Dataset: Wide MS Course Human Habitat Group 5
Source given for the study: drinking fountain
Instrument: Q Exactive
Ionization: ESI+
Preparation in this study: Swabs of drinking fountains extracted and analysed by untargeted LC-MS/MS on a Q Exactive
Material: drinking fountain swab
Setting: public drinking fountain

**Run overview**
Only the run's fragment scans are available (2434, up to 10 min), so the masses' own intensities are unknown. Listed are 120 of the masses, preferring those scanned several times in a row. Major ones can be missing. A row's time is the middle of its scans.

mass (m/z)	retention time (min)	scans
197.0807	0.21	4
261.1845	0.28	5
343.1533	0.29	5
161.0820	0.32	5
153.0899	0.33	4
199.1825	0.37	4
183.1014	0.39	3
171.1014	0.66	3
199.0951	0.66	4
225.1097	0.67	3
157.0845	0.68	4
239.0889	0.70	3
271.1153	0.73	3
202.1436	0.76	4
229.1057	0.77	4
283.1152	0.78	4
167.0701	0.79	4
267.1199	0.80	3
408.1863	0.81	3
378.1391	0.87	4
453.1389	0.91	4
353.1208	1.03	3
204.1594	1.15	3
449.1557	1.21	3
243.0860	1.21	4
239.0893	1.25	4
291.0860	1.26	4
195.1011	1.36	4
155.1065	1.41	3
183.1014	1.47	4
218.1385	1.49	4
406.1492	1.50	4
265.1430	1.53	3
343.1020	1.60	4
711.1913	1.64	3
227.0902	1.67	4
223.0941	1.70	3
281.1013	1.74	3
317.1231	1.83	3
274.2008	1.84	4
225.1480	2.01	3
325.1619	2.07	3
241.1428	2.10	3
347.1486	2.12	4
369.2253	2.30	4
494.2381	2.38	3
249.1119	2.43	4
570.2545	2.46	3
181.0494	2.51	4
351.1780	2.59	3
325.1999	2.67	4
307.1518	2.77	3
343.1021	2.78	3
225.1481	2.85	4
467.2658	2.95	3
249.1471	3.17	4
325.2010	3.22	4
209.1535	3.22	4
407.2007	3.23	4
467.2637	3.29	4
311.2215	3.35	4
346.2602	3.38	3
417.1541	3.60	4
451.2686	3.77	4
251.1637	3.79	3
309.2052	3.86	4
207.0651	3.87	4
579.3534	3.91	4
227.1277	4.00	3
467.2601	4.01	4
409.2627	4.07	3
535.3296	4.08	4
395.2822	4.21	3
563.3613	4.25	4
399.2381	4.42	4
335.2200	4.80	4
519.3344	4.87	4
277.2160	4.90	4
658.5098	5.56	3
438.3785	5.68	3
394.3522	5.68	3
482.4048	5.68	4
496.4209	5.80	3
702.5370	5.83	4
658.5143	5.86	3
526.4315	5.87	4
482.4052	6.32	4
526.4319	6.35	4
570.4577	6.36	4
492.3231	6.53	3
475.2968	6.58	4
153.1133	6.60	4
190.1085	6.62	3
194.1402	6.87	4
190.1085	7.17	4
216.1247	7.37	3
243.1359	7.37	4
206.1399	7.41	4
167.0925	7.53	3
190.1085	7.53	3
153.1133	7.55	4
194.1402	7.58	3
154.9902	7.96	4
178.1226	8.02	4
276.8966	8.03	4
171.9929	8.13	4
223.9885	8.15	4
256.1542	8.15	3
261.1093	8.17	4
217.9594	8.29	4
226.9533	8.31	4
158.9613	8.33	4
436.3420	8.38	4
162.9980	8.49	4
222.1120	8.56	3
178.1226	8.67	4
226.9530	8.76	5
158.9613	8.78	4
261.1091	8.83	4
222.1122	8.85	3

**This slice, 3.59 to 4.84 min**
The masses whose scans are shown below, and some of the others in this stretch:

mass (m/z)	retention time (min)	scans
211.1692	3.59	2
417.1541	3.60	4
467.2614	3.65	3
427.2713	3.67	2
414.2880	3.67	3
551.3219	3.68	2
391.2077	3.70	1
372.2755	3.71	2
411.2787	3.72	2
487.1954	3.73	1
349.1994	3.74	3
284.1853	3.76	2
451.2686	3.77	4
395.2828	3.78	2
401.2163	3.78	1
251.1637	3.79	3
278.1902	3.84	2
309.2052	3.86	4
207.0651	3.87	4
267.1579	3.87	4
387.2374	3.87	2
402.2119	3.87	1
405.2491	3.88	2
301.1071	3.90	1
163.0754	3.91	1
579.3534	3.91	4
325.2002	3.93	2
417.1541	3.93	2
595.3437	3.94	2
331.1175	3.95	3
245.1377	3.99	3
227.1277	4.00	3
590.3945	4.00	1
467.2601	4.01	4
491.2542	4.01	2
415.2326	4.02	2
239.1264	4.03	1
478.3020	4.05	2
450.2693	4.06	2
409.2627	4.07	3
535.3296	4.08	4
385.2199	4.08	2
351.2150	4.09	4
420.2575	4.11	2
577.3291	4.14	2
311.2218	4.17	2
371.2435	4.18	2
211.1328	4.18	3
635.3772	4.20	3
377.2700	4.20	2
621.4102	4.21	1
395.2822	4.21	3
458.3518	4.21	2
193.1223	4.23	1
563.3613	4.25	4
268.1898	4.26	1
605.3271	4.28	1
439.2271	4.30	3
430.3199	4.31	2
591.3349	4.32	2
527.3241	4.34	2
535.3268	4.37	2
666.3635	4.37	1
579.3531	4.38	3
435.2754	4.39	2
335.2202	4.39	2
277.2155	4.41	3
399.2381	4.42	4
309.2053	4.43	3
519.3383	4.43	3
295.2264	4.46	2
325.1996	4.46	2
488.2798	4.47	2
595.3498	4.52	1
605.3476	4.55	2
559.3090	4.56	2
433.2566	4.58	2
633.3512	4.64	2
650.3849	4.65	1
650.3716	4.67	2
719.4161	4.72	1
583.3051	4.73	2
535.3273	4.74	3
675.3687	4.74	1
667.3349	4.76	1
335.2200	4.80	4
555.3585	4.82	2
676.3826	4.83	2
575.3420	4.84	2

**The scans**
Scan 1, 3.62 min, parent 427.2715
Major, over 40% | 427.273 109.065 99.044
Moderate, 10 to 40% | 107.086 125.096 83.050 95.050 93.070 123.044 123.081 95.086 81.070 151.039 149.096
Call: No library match. No confident formula. Small ions: 123.044 C7H7O2+, 109.065 C7H9O+, 107.086 C8H11+, 99.044 C5H7O2+, 95.086 C7H11+, 95.050 C6H7O+, 93.070 C7H9+, 83.050 C5H7O+, 81.070 C6H9+.

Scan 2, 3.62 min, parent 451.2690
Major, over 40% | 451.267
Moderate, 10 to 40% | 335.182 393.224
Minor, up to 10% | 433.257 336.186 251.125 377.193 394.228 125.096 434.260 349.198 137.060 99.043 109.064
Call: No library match. No confident formula.

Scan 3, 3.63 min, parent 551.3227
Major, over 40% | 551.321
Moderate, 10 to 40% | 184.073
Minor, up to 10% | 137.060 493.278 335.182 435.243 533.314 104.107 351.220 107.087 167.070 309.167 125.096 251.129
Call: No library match. No confident formula. Mass differences fit H2O to 533.314. Small ions: 104.107 C5H14NO+.

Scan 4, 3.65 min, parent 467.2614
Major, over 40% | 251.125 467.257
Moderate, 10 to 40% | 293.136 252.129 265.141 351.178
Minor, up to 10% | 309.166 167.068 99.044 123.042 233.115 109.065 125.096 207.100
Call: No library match. Formula candidates: C23H40NaO8+, score 0.35. Small ions: 109.065 C7H9O+, 99.044 C5H7O2+.

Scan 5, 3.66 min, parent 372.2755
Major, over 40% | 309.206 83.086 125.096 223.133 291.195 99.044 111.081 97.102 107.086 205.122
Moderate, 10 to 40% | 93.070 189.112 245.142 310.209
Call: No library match. Formula candidates: C20H38NO5+, score 0.29. Small ions: 111.081 C7H11O+, 107.086 C8H11+, 99.044 C5H7O2+, 97.102 C7H13+, 93.070 C7H9+, 83.086 C6H11+.

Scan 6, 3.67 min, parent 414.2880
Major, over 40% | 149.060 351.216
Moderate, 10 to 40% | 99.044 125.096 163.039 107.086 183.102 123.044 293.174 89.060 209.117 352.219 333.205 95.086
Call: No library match. No confident formula. Small ions: 123.044 C7H7O2+, 107.086 C8H11+, 99.044 C5H7O2+, 95.086 C7H11+, 89.060 C4H9O2+.

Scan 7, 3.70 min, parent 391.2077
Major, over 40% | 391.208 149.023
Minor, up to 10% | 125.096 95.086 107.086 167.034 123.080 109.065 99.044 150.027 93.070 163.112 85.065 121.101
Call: Tentative composition C20H32NaO6+. A better scan would help confirm this.
Fragment ions: 391.208 C20H32NaO6+ (precursor) | 167.034 C8H7O4+ | 163.112 C11H15O+ | 149.023 C8H5O3+ | 109.065 C7H9O+ | 107.086 C8H11+ | 99.044 C5H7O2+ | 95.086 C7H11+ | 93.070 C7H9+ | 85.065 C5H9O+

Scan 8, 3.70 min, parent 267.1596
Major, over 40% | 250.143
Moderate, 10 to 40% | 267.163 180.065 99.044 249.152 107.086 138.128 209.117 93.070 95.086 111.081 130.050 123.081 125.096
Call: Ion formula C15H23O4+; adduct and structure open. A better scan would help confirm this.
Fragment ions: 209.117 C12H17O3+ (C3H6O lost) | 111.081 C7H11O+ (C8H12O3 lost) | 107.086 C8H11+ (C7H12O4 lost) | 99.044 C5H7O2+ (C10H16O2 lost) | 95.086 C7H11+ (C8H12O4 lost) | 93.070 C7H9+ (C8H14O4 lost)
Ranked candidates: Dihydroartemisinin, CC1CCC2C(C)C(O)OC3OC4(C)CCC1C32OO4 as [M+H-H2O]+, p=0.14 | CC1=COC2OC3(C)CCC4C(C)CCC1C24OO3 as [M+H]+, p=0.05 | Deoxyartemisinin, CC1CCC2C(C)C(=O)OC3OC4(C)CCC1C32O4 as [M+H]+, p=0.04 | other, p=0.77

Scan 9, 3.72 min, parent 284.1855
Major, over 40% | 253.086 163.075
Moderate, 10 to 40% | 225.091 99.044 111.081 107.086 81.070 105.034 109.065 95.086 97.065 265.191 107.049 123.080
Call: C15H26NO4+; most likely C15H22O4 as [M+NH4]+. No structure assigned.
Fragment ions: 111.081 C7H11O+ (C8H15NO3 lost) | 109.065 C7H9O+ (C8H17NO3 lost) | 107.086 C8H11+ (C7H15NO4 lost) | 107.049 C7H7O+ (C8H19NO3 lost) | 105.034 C7H5O+ | 99.044 C5H7O2+ (C10H19NO2 lost) | 97.065 C6H9O+ (C9H17NO3 lost) | 95.086 C7H11+ (C8H15NO4 lost) | 81.070 C6H9+

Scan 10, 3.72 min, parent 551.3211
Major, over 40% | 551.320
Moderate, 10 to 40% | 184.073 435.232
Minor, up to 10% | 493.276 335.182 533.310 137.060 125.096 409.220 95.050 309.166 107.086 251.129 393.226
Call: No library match. No confident formula. Mass differences fit H2O to 533.310. Small ions: 107.086 C8H11+, 95.050 C6H7O+.

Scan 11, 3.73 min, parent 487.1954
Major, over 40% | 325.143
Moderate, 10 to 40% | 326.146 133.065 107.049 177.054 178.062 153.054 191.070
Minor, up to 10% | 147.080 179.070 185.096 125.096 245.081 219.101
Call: Precursor ion composition C26H31O9+; no structure assigned.
Fragment ions: 325.143 C20H21O4+ (C6H10O5 lost) | 245.081 C14H13O4+ | 191.070 C11H11O3+ | 185.096 C13H13O+ | 179.070 C10H11O3+ | 178.062 C10H10O3+• | 177.054 C10H9O3+ | 153.054 C8H9O3+ | 147.080 C10H11O+ | 133.065 C9H9O+ | 107.049 C7H7O+

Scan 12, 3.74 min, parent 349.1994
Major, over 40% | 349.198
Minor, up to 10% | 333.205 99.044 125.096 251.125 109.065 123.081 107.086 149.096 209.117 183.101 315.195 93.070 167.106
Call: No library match. Formula candidates: C20H29O5+, score 0.36. Small ions: 109.065 C7H9O+, 107.086 C8H11+, 99.044 C5H7O2+, 93.070 C7H9+.

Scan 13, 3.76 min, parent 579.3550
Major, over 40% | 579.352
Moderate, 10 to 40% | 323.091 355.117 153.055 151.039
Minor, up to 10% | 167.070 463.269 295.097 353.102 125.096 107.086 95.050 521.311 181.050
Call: Tentative composition C32H51O9+. A better scan would help confirm this.
Fragment ions: 579.352 C32H51O9+ (precursor) | 521.311 C29H45O8+ (C3H6O lost) | 463.269 C26H39O7+ (C6H12O2 lost) | 295.097 C18H15O4+ | 181.050 C9H9O4+ | 167.070 C9H11O3+ | 153.055 C8H9O3+ | 151.039 C8H7O3+ | 107.086 C8H11+ | 95.050 C6H7O+

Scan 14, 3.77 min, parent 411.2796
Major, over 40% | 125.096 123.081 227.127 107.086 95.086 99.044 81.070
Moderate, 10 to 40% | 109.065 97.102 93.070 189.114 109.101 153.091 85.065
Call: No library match. No confident formula. Small ions: 109.101 C8H13+, 109.065 C7H9O+, 107.086 C8H11+, 99.044 C5H7O2+, 97.102 C7H13+, 95.086 C7H11+, 93.070 C7H9+, 85.065 C5H9O+, 81.070 C6H9+.

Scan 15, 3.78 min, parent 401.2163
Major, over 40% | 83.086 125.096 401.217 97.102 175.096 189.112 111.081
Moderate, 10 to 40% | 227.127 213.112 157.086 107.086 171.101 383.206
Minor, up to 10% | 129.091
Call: Tentative composition C20H33O8+.
Fragment ions: 401.217 C20H33O8+ (precursor) | 383.206 C20H31O7+ (H2O lost) | 227.127 C12H19O4+ (C8H14O4 lost) | 213.112 C11H17O4+ (C9H16O4 lost) | 189.112 C9H17O4+ | 175.096 C8H15O4+ | 171.101 C9H15O3+ | 157.086 C8H13O3+ | 129.091 C7H13O2+ | 111.081 C7H11O+ | 107.086 C8H11+ | 97.102 C7H13+ | 83.086 C6H11+

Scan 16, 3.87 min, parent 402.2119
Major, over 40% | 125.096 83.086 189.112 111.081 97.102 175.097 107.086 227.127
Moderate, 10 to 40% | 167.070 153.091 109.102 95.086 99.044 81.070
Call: Tentative composition C19H32NO8+.
Fragment ions: 227.127 C12H19O4+ (C7H13NO4 lost) | 189.112 C9H17O4+ | 175.097 C8H15O4+ | 167.070 C9H11O3+ | 111.081 C7H11O+ | 109.102 C8H13+ | 107.086 C8H11+ | 99.044 C5H7O2+ | 97.102 C7H13+ | 95.086 C7H11+ | 83.086 C6H11+ | 81.070 C6H9+
Ranked candidates for C19H28O8 [M+NH4]+: Artesunate, CC1CCC2C(C)C(OC(=O)CCC(=O)O)OC3OC4(C)CCC1C32OO4, p=0.10 | other, p=0.90

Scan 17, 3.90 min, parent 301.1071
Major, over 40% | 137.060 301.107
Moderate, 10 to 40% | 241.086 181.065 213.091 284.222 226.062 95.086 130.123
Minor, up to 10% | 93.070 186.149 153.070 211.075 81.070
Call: Tentative composition C17H17O5+.
Fragment ions: 301.107 C17H17O5+ (precursor) | 241.086 C15H13O3+ (C2H4O2 lost) | 226.062 C14H10O3+• | 213.091 C14H13O2+ (C3H4O3 lost) | 211.075 C14H11O2+ (C3H6O3 lost) | 181.065 C13H9O+ (C4H8O4 lost) | 153.070 C12H9+ (C5H8O5 lost) | 137.060 C8H9O2+ (C9H8O3 lost) | 95.086 C7H11+ | 93.070 C7H9+ | 81.070 C6H9+
Ranked candidates for C17H16O5 [M+H]+: 2,3-bis(4-hydroxy-3-methoxyphenyl)prop-2-enal, COc1cc(C=C(C=O)c2ccc(O)c(OC)c2)ccc1O, p=0.08 | COc1cc(C=Cc2cc(C=O)c(O)c(OC)c2)ccc1O, p=0.04 | other, p=0.88

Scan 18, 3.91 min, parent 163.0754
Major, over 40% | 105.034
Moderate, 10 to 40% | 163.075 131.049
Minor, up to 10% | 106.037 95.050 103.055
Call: Ion formula C10H11O2+; adduct and structure open.
Fragment ions: 163.075 C10H11O2+ (precursor) | 131.049 C9H7O+ (CH4O lost) | 105.034 C7H5O+ (C3H6O lost) | 95.050 C6H7O+ (C4H4O lost)

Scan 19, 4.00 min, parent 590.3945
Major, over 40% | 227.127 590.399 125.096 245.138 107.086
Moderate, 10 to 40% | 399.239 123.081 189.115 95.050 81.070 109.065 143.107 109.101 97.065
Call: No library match. Formula candidates: C36H52N3O4+, score 0.32. Small ions: 143.107 C8H15O2+, 109.101 C8H13+, 109.065 C7H9O+, 107.086 C8H11+, 97.065 C6H9O+, 95.050 C6H7O+, 81.070 C6H9+.

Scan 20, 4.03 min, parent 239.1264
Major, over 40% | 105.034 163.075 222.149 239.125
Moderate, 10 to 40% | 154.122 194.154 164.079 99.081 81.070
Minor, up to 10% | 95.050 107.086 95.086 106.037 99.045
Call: C13H19O4+; most likely C13H18O4 as [M+H]+. No structure assigned. Likely class: Benzene and substituted derivatives.
Fragment ions: 239.125 C13H19O4+ (precursor) | 163.075 C10H11O2+ (C3H8O2 lost) | 107.086 C8H11+ (C5H8O4 lost) | 105.034 C7H5O+ (C6H14O3 lost) | 99.081 C6H11O+ (C7H8O3 lost) | 99.045 C5H7O2+ (C8H12O2 lost) | 95.086 C7H11+ (C6H8O4 lost) | 95.050 C6H7O+ (C7H12O3 lost) | 81.070 C6H9+ (C7H10O4 lost)
Ranked candidates for C13H18O4 [M+H]+: 1-(2-hydroxypropoxy)propan-2-yl benzoate, CC(O)COCC(C)OC(=O)c1ccccc1, p=0.10 | other, p=0.90

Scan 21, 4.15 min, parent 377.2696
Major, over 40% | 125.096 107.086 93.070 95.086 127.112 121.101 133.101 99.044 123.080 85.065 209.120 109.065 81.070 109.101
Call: Level 4: C23H37O4+.
Fragment ions: 127.112 C8H15O+ | 109.101 C8H13+ | 109.065 C7H9O+ | 107.086 C8H11+ | 99.044 C5H7O2+ | 95.086 C7H11+ | 93.070 C7H9+ | 85.065 C5H9O+ | 81.070 C6H9+

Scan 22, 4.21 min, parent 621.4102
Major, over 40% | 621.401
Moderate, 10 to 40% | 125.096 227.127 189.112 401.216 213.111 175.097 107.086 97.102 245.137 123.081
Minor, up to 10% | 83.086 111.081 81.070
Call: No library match. Formula candidates: C34H57N2O8+, score 0.46. Small ions: 111.081 C7H11O+, 107.086 C8H11+, 97.102 C7H13+, 83.086 C6H11+, 81.070 C6H9+.

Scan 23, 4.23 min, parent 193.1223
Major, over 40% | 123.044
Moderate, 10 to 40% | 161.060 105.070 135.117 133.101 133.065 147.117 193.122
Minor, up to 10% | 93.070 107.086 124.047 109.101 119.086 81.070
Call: Ion formula C12H17O2+; adduct and structure open.
Fragment ions: 193.122 C12H17O2+ (precursor) | 147.117 C11H15+ (CH2O2 lost) | 135.117 C10H15+ (C2H2O2 lost) | 133.065 C9H9O+ (C3H8O lost) | 123.044 C7H7O2+ (C5H10 lost) | 119.086 C9H11+ (C3H6O2 lost) | 109.101 C8H13+ (C4H4O2 lost) | 107.086 C8H11+ (C4H6O2 lost) | 105.070 C8H9+ (C4H8O2 lost) | 93.070 C7H9+ (C5H8O2 lost) | 81.070 C6H9+ (C6H8O2 lost)

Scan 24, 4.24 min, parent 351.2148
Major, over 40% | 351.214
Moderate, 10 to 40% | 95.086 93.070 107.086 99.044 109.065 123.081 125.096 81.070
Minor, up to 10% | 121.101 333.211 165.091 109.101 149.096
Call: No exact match. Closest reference: FA 18:3;O2 ([M+H-H2O]+ 293.2111), shifted by +58.0055 (+C2H2O2). Ion formula C20H31O5+. The link is tentative.
Fragment ions: 351.214 C20H31O5+ (precursor) | 165.091 C10H13O2+ (C10H18O3 lost) | 109.101 C8H13+ | 109.065 C7H9O+ | 107.086 C8H11+ | 95.086 C7H11+ | 93.070 C7H9+ | 81.070 C6H9+

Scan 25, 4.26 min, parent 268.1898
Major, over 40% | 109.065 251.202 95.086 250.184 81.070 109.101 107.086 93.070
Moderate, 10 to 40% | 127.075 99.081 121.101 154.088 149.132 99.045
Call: Ion formula C15H26NO3+; adduct and structure open.
Fragment ions: 149.132 C11H17+ (C4H9NO3 lost) | 127.075 C7H11O2+ (C8H15NO lost) | 109.101 C8H13+ (C7H13NO3 lost) | 109.065 C7H9O+ (C8H17NO2 lost) | 107.086 C8H11+ (C7H15NO3 lost) | 99.081 C6H11O+ (C9H15NO2 lost) | 95.086 C7H11+ (C8H15NO3 lost) | 93.070 C7H9+ (C8H17NO3 lost) | 81.070 C6H9+ (C9H17NO3 lost)

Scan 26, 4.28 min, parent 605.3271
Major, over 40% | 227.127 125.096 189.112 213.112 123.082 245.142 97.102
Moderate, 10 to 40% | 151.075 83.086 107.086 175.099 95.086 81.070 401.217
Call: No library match. Formula candidates: C28H49N2O12+, score 0.32. Small ions: 107.086 C8H11+, 97.102 C7H13+, 95.086 C7H11+, 83.086 C6H11+, 81.070 C6H9+.

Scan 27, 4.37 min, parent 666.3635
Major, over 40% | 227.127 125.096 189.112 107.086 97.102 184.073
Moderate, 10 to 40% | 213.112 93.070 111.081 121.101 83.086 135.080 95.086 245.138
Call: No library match. Formula candidates: C38H52NO9+, score 0.44. Small ions: 111.081 C7H11O+, 107.086 C8H11+, 97.102 C7H13+, 95.086 C7H11+, 93.070 C7H9+, 83.086 C6H11+.

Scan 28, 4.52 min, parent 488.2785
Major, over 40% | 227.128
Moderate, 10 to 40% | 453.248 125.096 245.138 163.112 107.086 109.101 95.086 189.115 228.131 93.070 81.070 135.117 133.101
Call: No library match. No confident formula. Small ions: 163.112 C11H15O+, 135.117 C10H15+, 109.101 C8H13+, 107.086 C8H11+, 95.086 C7H11+, 93.070 C7H9+, 81.070 C6H9+.

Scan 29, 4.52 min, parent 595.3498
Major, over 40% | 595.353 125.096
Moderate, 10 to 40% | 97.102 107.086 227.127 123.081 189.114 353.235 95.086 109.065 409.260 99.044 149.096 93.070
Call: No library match. No confident formula. Small ions: 109.065 C7H9O+, 107.086 C8H11+, 99.044 C5H7O2+, 97.102 C7H13+, 95.086 C7H11+, 93.070 C7H9+.

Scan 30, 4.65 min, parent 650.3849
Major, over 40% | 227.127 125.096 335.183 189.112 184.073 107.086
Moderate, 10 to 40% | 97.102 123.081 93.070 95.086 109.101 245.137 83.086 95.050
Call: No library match. No confident formula. Small ions: 109.101 C8H13+, 107.086 C8H11+, 97.102 C7H13+, 95.086 C7H11+, 95.050 C6H7O+, 93.070 C7H9+, 83.086 C6H11+.

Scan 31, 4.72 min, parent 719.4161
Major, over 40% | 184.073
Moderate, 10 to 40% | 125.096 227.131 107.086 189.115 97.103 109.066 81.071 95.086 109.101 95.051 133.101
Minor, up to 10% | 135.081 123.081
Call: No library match. No confident formula. Small ions: 109.101 C8H13+, 107.086 C8H11+, 95.086 C7H11+, 81.071 C6H9+.

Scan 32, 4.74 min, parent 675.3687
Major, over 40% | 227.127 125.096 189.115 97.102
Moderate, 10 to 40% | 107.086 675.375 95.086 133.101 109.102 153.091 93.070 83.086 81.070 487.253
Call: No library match. Formula candidates: C32H55N2O13+, score 0.15. Small ions: 109.102 C8H13+, 107.086 C8H11+, 97.102 C7H13+, 95.086 C7H11+, 93.070 C7H9+, 83.086 C6H11+, 81.070 C6H9+.

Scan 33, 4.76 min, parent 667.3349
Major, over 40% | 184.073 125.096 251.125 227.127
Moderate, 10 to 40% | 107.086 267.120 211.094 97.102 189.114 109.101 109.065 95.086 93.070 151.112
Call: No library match. No confident formula. Small ions: 151.112 C10H15O+, 109.101 C8H13+, 109.065 C7H9O+, 107.086 C8H11+, 97.102 C7H13+, 95.086 C7H11+, 93.070 C7H9+.

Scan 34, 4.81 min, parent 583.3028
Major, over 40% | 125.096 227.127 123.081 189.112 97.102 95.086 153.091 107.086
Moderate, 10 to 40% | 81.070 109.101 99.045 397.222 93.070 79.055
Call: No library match. Formula candidates: C30H48O9P+, score 0.63. Under C30H48O9P+: fragments: 227.127 C12H19O4+, 189.112 C9H17O4+, 109.101 C8H13+, 107.086 C8H11+, 99.045 C5H7O2+, 97.102 C7H13+, 95.086 C7H11+, 93.070 C7H9+, 81.070 C6H9+, 79.055 C6H7+.

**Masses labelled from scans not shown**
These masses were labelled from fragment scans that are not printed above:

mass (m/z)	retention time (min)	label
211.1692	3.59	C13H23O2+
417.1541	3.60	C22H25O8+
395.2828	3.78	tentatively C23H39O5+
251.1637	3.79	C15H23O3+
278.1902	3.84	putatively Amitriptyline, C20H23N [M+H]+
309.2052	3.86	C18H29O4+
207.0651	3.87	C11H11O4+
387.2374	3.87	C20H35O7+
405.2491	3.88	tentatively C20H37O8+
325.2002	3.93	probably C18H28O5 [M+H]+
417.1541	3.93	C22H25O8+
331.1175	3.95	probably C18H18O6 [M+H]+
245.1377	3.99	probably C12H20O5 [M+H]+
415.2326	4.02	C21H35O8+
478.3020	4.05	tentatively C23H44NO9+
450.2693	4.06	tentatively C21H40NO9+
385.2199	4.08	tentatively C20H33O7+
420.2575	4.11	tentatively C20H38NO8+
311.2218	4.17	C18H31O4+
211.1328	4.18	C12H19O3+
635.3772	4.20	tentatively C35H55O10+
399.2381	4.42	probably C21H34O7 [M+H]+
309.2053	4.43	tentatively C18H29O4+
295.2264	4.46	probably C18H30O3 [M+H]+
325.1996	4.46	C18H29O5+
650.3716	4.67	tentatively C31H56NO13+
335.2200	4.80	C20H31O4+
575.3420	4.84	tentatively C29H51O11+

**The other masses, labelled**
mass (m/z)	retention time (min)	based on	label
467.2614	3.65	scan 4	unlabelled
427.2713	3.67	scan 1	unlabelled
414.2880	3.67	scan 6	unlabelled
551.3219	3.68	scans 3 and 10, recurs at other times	unlabelled (perhaps background, or a peak's tail)
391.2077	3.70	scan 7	tentatively C20H32NaO6+
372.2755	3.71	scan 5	unlabelled
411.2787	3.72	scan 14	unlabelled
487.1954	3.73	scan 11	C26H31O9+
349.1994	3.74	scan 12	unlabelled
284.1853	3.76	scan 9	probably C15H22O4 [M+NH4]+
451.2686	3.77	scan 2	unlabelled
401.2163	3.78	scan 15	tentatively C20H33O8+
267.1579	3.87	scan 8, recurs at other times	probably C15H23O4+ (perhaps background, or a peak's tail)
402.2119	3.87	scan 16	tentatively C19H32NO8+
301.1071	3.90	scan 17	tentatively C17H17O5+
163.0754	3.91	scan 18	C10H11O2+
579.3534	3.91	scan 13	tentatively C32H51O9+
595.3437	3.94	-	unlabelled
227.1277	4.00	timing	probably [M+H-H2O]+ of the molecule that gives 245.1377 (C12H20O5)
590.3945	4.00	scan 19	unlabelled
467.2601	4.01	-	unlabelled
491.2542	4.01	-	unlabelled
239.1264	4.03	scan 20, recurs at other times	probably C13H18O4 [M+H]+ (perhaps background, or a peak's tail)
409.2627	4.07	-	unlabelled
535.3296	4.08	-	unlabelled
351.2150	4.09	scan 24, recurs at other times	C20H31O5+ (perhaps background, or a peak's tail)
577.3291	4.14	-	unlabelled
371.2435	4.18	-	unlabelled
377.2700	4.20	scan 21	C23H37O4+
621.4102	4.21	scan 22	unlabelled
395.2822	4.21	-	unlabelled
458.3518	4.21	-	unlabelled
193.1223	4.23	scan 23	C12H17O2+
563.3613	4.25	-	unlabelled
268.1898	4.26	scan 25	C15H26NO3+
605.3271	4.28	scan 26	unlabelled
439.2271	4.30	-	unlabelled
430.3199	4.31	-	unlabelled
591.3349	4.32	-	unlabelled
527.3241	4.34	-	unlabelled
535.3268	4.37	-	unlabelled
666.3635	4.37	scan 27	unlabelled
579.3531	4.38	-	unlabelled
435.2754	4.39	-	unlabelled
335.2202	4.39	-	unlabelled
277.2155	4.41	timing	probably [M+H-H2O]+ of the molecule that gives 295.2264 (C18H30O3)
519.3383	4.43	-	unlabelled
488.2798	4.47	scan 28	unlabelled
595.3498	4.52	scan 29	unlabelled
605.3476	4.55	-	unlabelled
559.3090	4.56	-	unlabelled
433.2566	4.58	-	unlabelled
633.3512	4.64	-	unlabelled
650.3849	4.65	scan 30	unlabelled
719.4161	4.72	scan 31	unlabelled
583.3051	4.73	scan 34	unlabelled
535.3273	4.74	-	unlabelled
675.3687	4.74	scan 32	unlabelled
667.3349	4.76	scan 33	unlabelled
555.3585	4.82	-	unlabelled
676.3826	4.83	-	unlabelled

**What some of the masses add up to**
- At 3.99 min, 2 masses probably come from one molecule, C12H20O5: 245.1377 [M+H]+ and 227.1277 [M+H-H2O]+.
- At 4.46 min, 2 masses probably come from one molecule, C18H30O3: 295.2264 [M+H]+ and 277.2155 [M+H-H2O]+.